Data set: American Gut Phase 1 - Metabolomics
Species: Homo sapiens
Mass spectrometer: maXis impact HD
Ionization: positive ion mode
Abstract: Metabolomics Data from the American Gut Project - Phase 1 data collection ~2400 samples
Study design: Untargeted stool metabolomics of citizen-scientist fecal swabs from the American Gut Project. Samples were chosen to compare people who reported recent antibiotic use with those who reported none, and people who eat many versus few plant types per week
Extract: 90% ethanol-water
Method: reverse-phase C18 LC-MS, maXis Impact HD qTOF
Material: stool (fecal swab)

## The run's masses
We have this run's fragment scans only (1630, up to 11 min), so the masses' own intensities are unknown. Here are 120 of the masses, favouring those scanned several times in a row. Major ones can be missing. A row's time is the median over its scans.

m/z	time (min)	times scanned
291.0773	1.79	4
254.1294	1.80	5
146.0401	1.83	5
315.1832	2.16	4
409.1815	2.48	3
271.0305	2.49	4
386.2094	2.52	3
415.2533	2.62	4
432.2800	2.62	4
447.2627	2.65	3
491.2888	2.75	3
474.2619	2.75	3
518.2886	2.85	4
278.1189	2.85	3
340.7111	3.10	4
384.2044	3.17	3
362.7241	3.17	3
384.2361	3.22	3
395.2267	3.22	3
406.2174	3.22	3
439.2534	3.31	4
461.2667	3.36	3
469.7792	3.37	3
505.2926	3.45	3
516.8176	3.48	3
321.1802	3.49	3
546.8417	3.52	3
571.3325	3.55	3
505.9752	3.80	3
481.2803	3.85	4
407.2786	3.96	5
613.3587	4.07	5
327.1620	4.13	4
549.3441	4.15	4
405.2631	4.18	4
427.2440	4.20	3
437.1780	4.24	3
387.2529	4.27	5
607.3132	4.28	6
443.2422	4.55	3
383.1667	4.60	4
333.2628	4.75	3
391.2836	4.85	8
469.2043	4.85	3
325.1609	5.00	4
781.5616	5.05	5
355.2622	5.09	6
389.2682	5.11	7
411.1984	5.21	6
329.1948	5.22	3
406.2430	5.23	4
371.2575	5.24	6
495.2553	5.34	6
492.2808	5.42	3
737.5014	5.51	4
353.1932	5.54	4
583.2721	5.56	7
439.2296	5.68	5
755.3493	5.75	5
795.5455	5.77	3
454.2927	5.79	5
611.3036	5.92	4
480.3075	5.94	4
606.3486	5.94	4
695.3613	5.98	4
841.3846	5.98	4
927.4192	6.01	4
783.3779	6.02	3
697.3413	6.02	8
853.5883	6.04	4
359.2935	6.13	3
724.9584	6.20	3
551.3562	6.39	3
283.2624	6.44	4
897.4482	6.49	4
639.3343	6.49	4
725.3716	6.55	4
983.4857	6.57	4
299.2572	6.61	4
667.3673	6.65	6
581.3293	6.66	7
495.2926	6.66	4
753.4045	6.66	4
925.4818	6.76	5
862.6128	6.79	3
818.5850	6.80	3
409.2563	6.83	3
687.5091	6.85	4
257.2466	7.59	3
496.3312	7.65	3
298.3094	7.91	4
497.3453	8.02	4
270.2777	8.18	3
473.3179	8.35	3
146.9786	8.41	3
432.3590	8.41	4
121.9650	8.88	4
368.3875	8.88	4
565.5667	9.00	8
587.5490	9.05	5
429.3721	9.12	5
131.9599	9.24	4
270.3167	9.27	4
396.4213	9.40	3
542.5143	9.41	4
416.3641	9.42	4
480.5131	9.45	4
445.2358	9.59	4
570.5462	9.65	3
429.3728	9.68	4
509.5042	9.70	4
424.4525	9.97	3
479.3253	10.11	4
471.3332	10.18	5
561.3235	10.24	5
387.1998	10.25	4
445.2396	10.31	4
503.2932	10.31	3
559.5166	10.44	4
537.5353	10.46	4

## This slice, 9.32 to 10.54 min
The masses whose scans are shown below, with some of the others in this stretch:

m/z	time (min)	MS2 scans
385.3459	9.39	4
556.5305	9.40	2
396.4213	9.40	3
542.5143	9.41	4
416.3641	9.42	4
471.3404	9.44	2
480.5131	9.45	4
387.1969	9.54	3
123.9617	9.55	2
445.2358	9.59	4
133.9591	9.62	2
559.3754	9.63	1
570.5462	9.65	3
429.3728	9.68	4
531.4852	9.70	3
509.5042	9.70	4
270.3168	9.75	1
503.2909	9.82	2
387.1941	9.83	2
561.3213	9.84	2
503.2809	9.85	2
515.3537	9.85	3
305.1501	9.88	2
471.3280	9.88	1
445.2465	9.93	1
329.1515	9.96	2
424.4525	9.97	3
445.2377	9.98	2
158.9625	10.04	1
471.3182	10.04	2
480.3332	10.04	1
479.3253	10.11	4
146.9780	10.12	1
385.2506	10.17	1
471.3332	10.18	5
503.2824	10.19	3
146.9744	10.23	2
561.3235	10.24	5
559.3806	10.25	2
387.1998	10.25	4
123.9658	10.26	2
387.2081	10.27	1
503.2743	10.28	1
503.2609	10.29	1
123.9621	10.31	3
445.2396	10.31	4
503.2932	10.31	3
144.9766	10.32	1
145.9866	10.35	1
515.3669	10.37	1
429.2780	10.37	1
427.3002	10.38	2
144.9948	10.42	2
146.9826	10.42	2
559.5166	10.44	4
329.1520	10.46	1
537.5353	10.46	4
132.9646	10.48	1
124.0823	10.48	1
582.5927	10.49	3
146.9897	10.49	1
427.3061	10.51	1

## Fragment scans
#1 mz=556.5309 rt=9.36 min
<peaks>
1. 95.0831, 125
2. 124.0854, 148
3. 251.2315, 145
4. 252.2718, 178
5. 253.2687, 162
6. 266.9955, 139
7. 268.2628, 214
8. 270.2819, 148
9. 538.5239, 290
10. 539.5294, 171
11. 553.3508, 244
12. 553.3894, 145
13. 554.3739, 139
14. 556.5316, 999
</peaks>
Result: Best ion formula, uncertain: C34H70NO4+. Much of the strong signal is not assigned to this ion.

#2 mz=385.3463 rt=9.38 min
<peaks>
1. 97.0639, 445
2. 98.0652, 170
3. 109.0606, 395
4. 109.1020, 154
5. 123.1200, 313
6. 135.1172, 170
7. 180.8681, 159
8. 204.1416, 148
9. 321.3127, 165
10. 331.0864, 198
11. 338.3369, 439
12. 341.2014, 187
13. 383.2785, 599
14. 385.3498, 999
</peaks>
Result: Fragments with one fitting formula: 135.1172 C10H15+, 109.1020 C8H13+. No confident formula. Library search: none.

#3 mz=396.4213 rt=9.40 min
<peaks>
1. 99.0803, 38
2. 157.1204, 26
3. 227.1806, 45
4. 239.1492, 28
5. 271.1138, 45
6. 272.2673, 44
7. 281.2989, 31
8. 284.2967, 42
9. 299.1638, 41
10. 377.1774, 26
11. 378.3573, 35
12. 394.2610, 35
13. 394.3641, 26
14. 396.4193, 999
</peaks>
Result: Best ion formula, uncertain: C26H54NO+. This scan alone may not settle the call.

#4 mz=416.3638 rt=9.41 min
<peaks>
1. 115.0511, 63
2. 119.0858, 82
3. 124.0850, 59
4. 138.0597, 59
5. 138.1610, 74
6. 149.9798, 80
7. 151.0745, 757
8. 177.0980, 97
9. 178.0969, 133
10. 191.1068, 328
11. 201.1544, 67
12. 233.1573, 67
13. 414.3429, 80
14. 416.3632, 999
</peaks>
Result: Fragments with one fitting formula: 119.0858 C9H11+. No confident formula. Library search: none.

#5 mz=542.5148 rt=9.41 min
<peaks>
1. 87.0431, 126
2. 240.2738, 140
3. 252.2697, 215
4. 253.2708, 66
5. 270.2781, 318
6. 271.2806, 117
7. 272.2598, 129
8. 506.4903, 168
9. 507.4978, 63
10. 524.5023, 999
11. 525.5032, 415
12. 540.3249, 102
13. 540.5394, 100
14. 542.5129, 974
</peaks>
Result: A weak lead: Cer 33:0;O3, C33H67NO4, [M+H]+. This scan alone may not settle the call.
Annotated peaks: 87.0431 C4H7O2+ | 270.2781 C17H36NO+ | 506.4903 C33H64NO2+ (2 H2O lost) | 524.5023 C33H66NO3+ (H2O lost) | 542.5129 C33H68NO4+ precursor

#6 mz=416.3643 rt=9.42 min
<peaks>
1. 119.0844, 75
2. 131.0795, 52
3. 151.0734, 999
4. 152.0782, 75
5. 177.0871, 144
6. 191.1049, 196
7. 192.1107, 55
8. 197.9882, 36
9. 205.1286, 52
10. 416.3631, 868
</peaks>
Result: Fragments with one fitting formula: 119.0844 C9H11+. Candidate ion formulas, none certain: C26H46N3O+, score 0.15. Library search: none.

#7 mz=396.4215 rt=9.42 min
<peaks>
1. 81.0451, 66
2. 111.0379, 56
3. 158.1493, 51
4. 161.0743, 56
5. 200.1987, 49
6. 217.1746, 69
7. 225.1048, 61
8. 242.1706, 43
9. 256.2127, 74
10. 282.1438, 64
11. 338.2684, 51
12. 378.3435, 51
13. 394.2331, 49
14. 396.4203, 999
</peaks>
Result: Best ion formula, uncertain: C26H54NO+. This scan alone may not settle the call.

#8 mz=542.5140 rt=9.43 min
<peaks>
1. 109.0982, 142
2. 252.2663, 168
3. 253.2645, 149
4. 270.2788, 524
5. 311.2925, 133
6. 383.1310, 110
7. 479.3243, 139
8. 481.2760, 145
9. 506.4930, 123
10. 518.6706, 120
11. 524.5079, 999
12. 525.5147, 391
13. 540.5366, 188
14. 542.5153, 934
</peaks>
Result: Ion formula C33H68NO4+; adduct and structure open.

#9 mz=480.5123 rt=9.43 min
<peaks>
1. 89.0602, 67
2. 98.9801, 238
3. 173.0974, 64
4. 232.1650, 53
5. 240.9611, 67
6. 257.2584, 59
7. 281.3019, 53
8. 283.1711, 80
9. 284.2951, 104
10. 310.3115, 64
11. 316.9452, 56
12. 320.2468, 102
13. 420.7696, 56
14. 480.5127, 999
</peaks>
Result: Best ion formula, uncertain: C32H66NO+. This scan alone may not settle the call.

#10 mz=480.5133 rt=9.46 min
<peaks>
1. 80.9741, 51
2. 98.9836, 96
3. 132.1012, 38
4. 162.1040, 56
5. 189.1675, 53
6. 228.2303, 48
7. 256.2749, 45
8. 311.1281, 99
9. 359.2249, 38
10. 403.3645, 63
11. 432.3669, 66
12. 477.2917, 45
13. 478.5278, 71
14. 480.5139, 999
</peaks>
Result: Best ion formula, uncertain: C32H66NO+. This scan alone may not settle the call.

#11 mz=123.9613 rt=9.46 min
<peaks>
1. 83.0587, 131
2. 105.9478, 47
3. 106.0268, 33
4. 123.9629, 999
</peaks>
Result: Reads as inorganic or metal-containing ion. This scan alone may not settle the call.

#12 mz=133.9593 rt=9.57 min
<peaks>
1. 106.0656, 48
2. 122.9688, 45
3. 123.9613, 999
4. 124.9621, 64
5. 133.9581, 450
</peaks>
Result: Reads as inorganic or metal-containing ion.

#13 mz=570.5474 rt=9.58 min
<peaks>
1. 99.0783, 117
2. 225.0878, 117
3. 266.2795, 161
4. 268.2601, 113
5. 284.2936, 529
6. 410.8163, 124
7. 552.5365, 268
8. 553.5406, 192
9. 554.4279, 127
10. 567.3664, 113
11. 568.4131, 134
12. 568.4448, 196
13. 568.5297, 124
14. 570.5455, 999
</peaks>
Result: Best ion formula, uncertain: C35H72NO4+.

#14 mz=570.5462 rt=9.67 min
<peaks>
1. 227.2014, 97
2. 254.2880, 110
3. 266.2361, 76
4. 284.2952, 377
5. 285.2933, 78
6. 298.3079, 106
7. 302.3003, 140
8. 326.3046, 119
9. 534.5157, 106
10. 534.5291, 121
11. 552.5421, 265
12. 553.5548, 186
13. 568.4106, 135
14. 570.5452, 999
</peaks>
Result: Best ion formula, uncertain: C35H72NO4+.

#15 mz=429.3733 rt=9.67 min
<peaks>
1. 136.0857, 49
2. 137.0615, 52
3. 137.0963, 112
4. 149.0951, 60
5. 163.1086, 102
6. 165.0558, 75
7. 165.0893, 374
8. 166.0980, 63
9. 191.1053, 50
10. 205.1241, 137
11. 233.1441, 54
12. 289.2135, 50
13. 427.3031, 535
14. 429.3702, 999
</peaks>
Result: Ion formula C29H49O2+; adduct and structure open.

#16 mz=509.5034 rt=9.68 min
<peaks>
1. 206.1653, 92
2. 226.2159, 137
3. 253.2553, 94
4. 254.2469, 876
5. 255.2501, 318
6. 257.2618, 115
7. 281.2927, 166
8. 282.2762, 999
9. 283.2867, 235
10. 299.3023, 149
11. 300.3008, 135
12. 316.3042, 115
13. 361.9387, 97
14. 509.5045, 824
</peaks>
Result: Best ion formula, uncertain: C32H65N2O2+. This scan alone may not settle the call.

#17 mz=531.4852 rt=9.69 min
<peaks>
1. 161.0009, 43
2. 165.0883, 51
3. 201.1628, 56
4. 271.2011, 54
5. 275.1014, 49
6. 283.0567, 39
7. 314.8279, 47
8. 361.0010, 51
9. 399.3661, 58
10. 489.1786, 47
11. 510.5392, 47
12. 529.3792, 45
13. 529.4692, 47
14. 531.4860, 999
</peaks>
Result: Ion formula C32H64N2NaO2+; adduct and structure open. This ion alone may not settle the call.

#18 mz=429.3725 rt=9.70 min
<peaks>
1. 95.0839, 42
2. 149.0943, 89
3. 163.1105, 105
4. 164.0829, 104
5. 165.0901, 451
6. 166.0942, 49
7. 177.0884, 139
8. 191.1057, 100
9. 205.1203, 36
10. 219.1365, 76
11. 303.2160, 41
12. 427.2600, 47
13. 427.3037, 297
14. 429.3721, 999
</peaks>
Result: Ion formula C29H49O2+; adduct and structure open. This scan alone may not settle the call.
Annotated peaks: 163.1105 C11H15O+ | 164.0829 C10H12O2+• | 165.0901 C10H13O2+ | 191.1057 C12H15O2+ | 219.1365 C14H19O2+ | 429.3721 C29H49O2+ precursor

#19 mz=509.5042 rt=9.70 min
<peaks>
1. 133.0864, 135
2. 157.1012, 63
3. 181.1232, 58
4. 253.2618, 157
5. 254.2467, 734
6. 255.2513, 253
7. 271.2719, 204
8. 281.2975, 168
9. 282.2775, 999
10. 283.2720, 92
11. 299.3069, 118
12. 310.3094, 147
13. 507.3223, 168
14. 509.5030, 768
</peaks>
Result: Best ion formula, uncertain: C32H65N2O2+. This scan alone may not settle the call.
Candidates for C32H64N2O2 [M+H]+, with the chance of each: N-[2-(tetradecanoylamino)ethyl]hexadecanamide, CCCCCCCCCCCCCCCC(=O)NCCNC(=O)CCCCCCCCCCCCC, p=11% | N-[4-(tetradecanoylamino)butyl]tetradecanamide, CCCCCCCCCCCCCC(=O)NCCCCNC(=O)CCCCCCCCCCCCC, p=3% | none of these, p=86%
Annotated peaks: 157.1012 C12H13+ | 253.2618 C16H33N2+ | 254.2467 C16H32NO+ | 282.2775 C18H36NO+ | 299.3069 C18H39N2O+ | 310.3094 C20H40NO+ | 509.5030 C32H65N2O2+ precursor

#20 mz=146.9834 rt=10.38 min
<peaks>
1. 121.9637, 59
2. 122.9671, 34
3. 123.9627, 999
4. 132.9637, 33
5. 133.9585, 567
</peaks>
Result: Reads as inorganic or metal-containing ion.

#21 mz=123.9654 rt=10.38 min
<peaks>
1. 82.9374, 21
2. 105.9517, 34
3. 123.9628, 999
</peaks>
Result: Reads as inorganic or metal-containing ion. This scan alone may not settle the call.

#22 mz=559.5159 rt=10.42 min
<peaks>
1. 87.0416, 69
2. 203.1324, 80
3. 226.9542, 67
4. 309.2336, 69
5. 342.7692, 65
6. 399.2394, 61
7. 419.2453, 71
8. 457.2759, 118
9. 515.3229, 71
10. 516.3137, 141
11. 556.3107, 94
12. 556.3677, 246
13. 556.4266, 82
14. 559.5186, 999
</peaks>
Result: Ion formula C34H68N2NaO2+; adduct and structure open. This ion alone may not settle the call.

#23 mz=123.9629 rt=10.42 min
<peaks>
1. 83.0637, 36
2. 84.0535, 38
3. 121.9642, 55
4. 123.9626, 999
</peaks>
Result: Reads as inorganic or metal-containing ion. This scan alone may not settle the call.

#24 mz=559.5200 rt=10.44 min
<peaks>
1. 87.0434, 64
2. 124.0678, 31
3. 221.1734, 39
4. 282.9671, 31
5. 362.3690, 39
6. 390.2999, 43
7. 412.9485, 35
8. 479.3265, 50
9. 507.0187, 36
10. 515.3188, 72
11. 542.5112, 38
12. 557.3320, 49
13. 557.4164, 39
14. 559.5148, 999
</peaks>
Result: Best ion formula, uncertain: C34H68N2NaO2+. This ion alone may not settle the call.

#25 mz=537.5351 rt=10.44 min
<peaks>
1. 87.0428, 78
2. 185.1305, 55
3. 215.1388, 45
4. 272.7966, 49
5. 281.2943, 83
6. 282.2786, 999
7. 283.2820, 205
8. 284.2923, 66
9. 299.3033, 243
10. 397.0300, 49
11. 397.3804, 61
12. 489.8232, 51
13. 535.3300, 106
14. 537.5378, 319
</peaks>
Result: Likely formula C34H68N2O2 ([M+H]+, ion C34H69N2O2+). This scan alone may not settle the call.
Candidates for C34H68N2O2 [M+H]+, with the chance of each: N-[2-(hexadecanoylamino)ethyl]hexadecanamide, CCCCCCCCCCCCCCCC(=O)NCCNC(=O)CCCCCCCCCCCCCCC, p=16% | 2-hexyl-N-[2-(2-hexyldecanoylamino)ethyl]decanamide, CCCCCCCCC(CCCCCC)C(=O)NCCNC(=O)C(CCCCCC)CCCCCCCC, p=3% | none of these, p=81%
Annotated peaks: 281.2943 C18H37N2+ | 282.2786 C18H36NO+ | 299.3033 C18H39N2O+ | 397.3804 C24H49N2O2+ | 537.5378 C34H69N2O2+ precursor

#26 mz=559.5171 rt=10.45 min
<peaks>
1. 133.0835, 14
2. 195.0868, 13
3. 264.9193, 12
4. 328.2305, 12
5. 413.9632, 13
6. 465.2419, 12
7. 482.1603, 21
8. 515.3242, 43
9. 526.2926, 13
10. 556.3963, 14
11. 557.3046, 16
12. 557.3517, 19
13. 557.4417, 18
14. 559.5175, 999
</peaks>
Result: Elutes with scan 25, and the two masses fit one molecule, C34H68N2O2, as [M+H]+ there and [M+Na]+ here. That would make the ion C34H68N2NaO2+.

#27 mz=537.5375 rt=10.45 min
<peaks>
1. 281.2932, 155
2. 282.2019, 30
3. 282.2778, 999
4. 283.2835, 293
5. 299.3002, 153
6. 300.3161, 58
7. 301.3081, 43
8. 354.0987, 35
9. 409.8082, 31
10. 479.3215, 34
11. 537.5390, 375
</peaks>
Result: [M+H]+ of C34H68N2O2; a weak lead is N-[2-(hexadecanoylamino)ethyl]hexadecanamide, CCCCCCCCCCCCCCCC(=O)NCCNC(=O)CCCCCCCCCCCCCCC or something close to it. Likely class: Fatty Acyls.
Annotated peaks: 281.2932 C18H37N2+ | 282.2778 C18H36NO+ | 301.3081 C19H41O2+ | 537.5390 C34H69N2O2+ precursor

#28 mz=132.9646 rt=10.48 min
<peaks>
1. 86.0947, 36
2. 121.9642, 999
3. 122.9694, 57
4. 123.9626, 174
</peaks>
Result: Reads as inorganic or metal-containing ion.

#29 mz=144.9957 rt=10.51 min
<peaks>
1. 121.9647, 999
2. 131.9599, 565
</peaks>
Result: Reads as inorganic or metal-containing ion.

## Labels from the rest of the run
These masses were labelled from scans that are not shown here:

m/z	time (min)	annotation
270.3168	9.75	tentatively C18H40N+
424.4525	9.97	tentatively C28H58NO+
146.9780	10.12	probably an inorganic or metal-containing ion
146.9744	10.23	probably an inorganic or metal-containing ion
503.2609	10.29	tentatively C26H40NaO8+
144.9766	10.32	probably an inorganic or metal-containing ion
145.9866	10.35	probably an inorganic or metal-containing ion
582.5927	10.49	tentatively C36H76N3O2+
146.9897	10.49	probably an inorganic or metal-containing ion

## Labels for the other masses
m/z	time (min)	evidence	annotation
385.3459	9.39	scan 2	unlabelled
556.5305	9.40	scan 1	tentatively C34H70NO4+ (the spectrum may be mixed)
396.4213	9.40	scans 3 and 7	tentatively C26H54NO+
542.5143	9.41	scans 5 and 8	tentatively Cer 33:0;O3, C33H67NO4 [M+H]+
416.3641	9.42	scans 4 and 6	unlabelled
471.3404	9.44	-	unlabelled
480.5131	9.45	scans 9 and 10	tentatively C32H66NO+
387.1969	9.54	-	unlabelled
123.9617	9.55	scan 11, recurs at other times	probably an inorganic or metal-containing ion (perhaps background, or a peak's tail)
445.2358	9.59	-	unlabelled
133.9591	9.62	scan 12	probably an inorganic or metal-containing ion
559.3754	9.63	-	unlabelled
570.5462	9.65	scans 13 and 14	tentatively C35H72NO4+
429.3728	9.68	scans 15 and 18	probably C29H49O2+
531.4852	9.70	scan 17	probably C32H64N2NaO2+
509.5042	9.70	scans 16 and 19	tentatively C32H65N2O2+
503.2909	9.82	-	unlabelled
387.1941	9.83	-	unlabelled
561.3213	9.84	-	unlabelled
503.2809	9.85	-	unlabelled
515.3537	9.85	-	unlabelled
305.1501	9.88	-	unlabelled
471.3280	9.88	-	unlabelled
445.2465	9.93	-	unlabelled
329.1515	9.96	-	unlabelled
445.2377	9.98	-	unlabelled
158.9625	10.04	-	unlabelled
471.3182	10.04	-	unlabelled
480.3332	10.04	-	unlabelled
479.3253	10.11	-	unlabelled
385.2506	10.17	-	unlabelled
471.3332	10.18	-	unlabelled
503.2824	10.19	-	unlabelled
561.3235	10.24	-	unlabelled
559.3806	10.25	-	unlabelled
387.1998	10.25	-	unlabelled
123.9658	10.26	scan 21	probably an inorganic or metal-containing ion
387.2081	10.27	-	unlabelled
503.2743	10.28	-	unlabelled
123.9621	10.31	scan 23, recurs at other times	probably an inorganic or metal-containing ion (perhaps background, or a peak's tail)
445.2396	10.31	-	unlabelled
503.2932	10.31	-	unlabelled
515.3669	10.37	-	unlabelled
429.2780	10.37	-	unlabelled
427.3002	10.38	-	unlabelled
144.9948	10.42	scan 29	probably an inorganic or metal-containing ion
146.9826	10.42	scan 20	probably an inorganic or metal-containing ion
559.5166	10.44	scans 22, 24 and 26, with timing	probably [M+Na]+ of the molecule that gives 537.5353 (tentatively N-[2-(hexadecanoylamino)ethyl]hexadecanamide or an isomer), usually a lab contaminant
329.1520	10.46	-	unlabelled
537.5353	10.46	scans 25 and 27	tentatively N-[2-(hexadecanoylamino)ethyl]hexadecanamide or an isomer, C34H68N2O2 [M+H]+, usually a lab contaminant
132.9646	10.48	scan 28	probably an inorganic or metal-containing ion
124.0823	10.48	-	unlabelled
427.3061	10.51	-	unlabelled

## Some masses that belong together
- At 10.46 min, 2 masses probably come from one molecule, tentatively N-[2-(hexadecanoylamino)ethyl]hexadecanamide or an isomer (C34H68N2O2), usually a lab contaminant: 537.5353 [M+H]+ and 559.5166 [M+Na]+.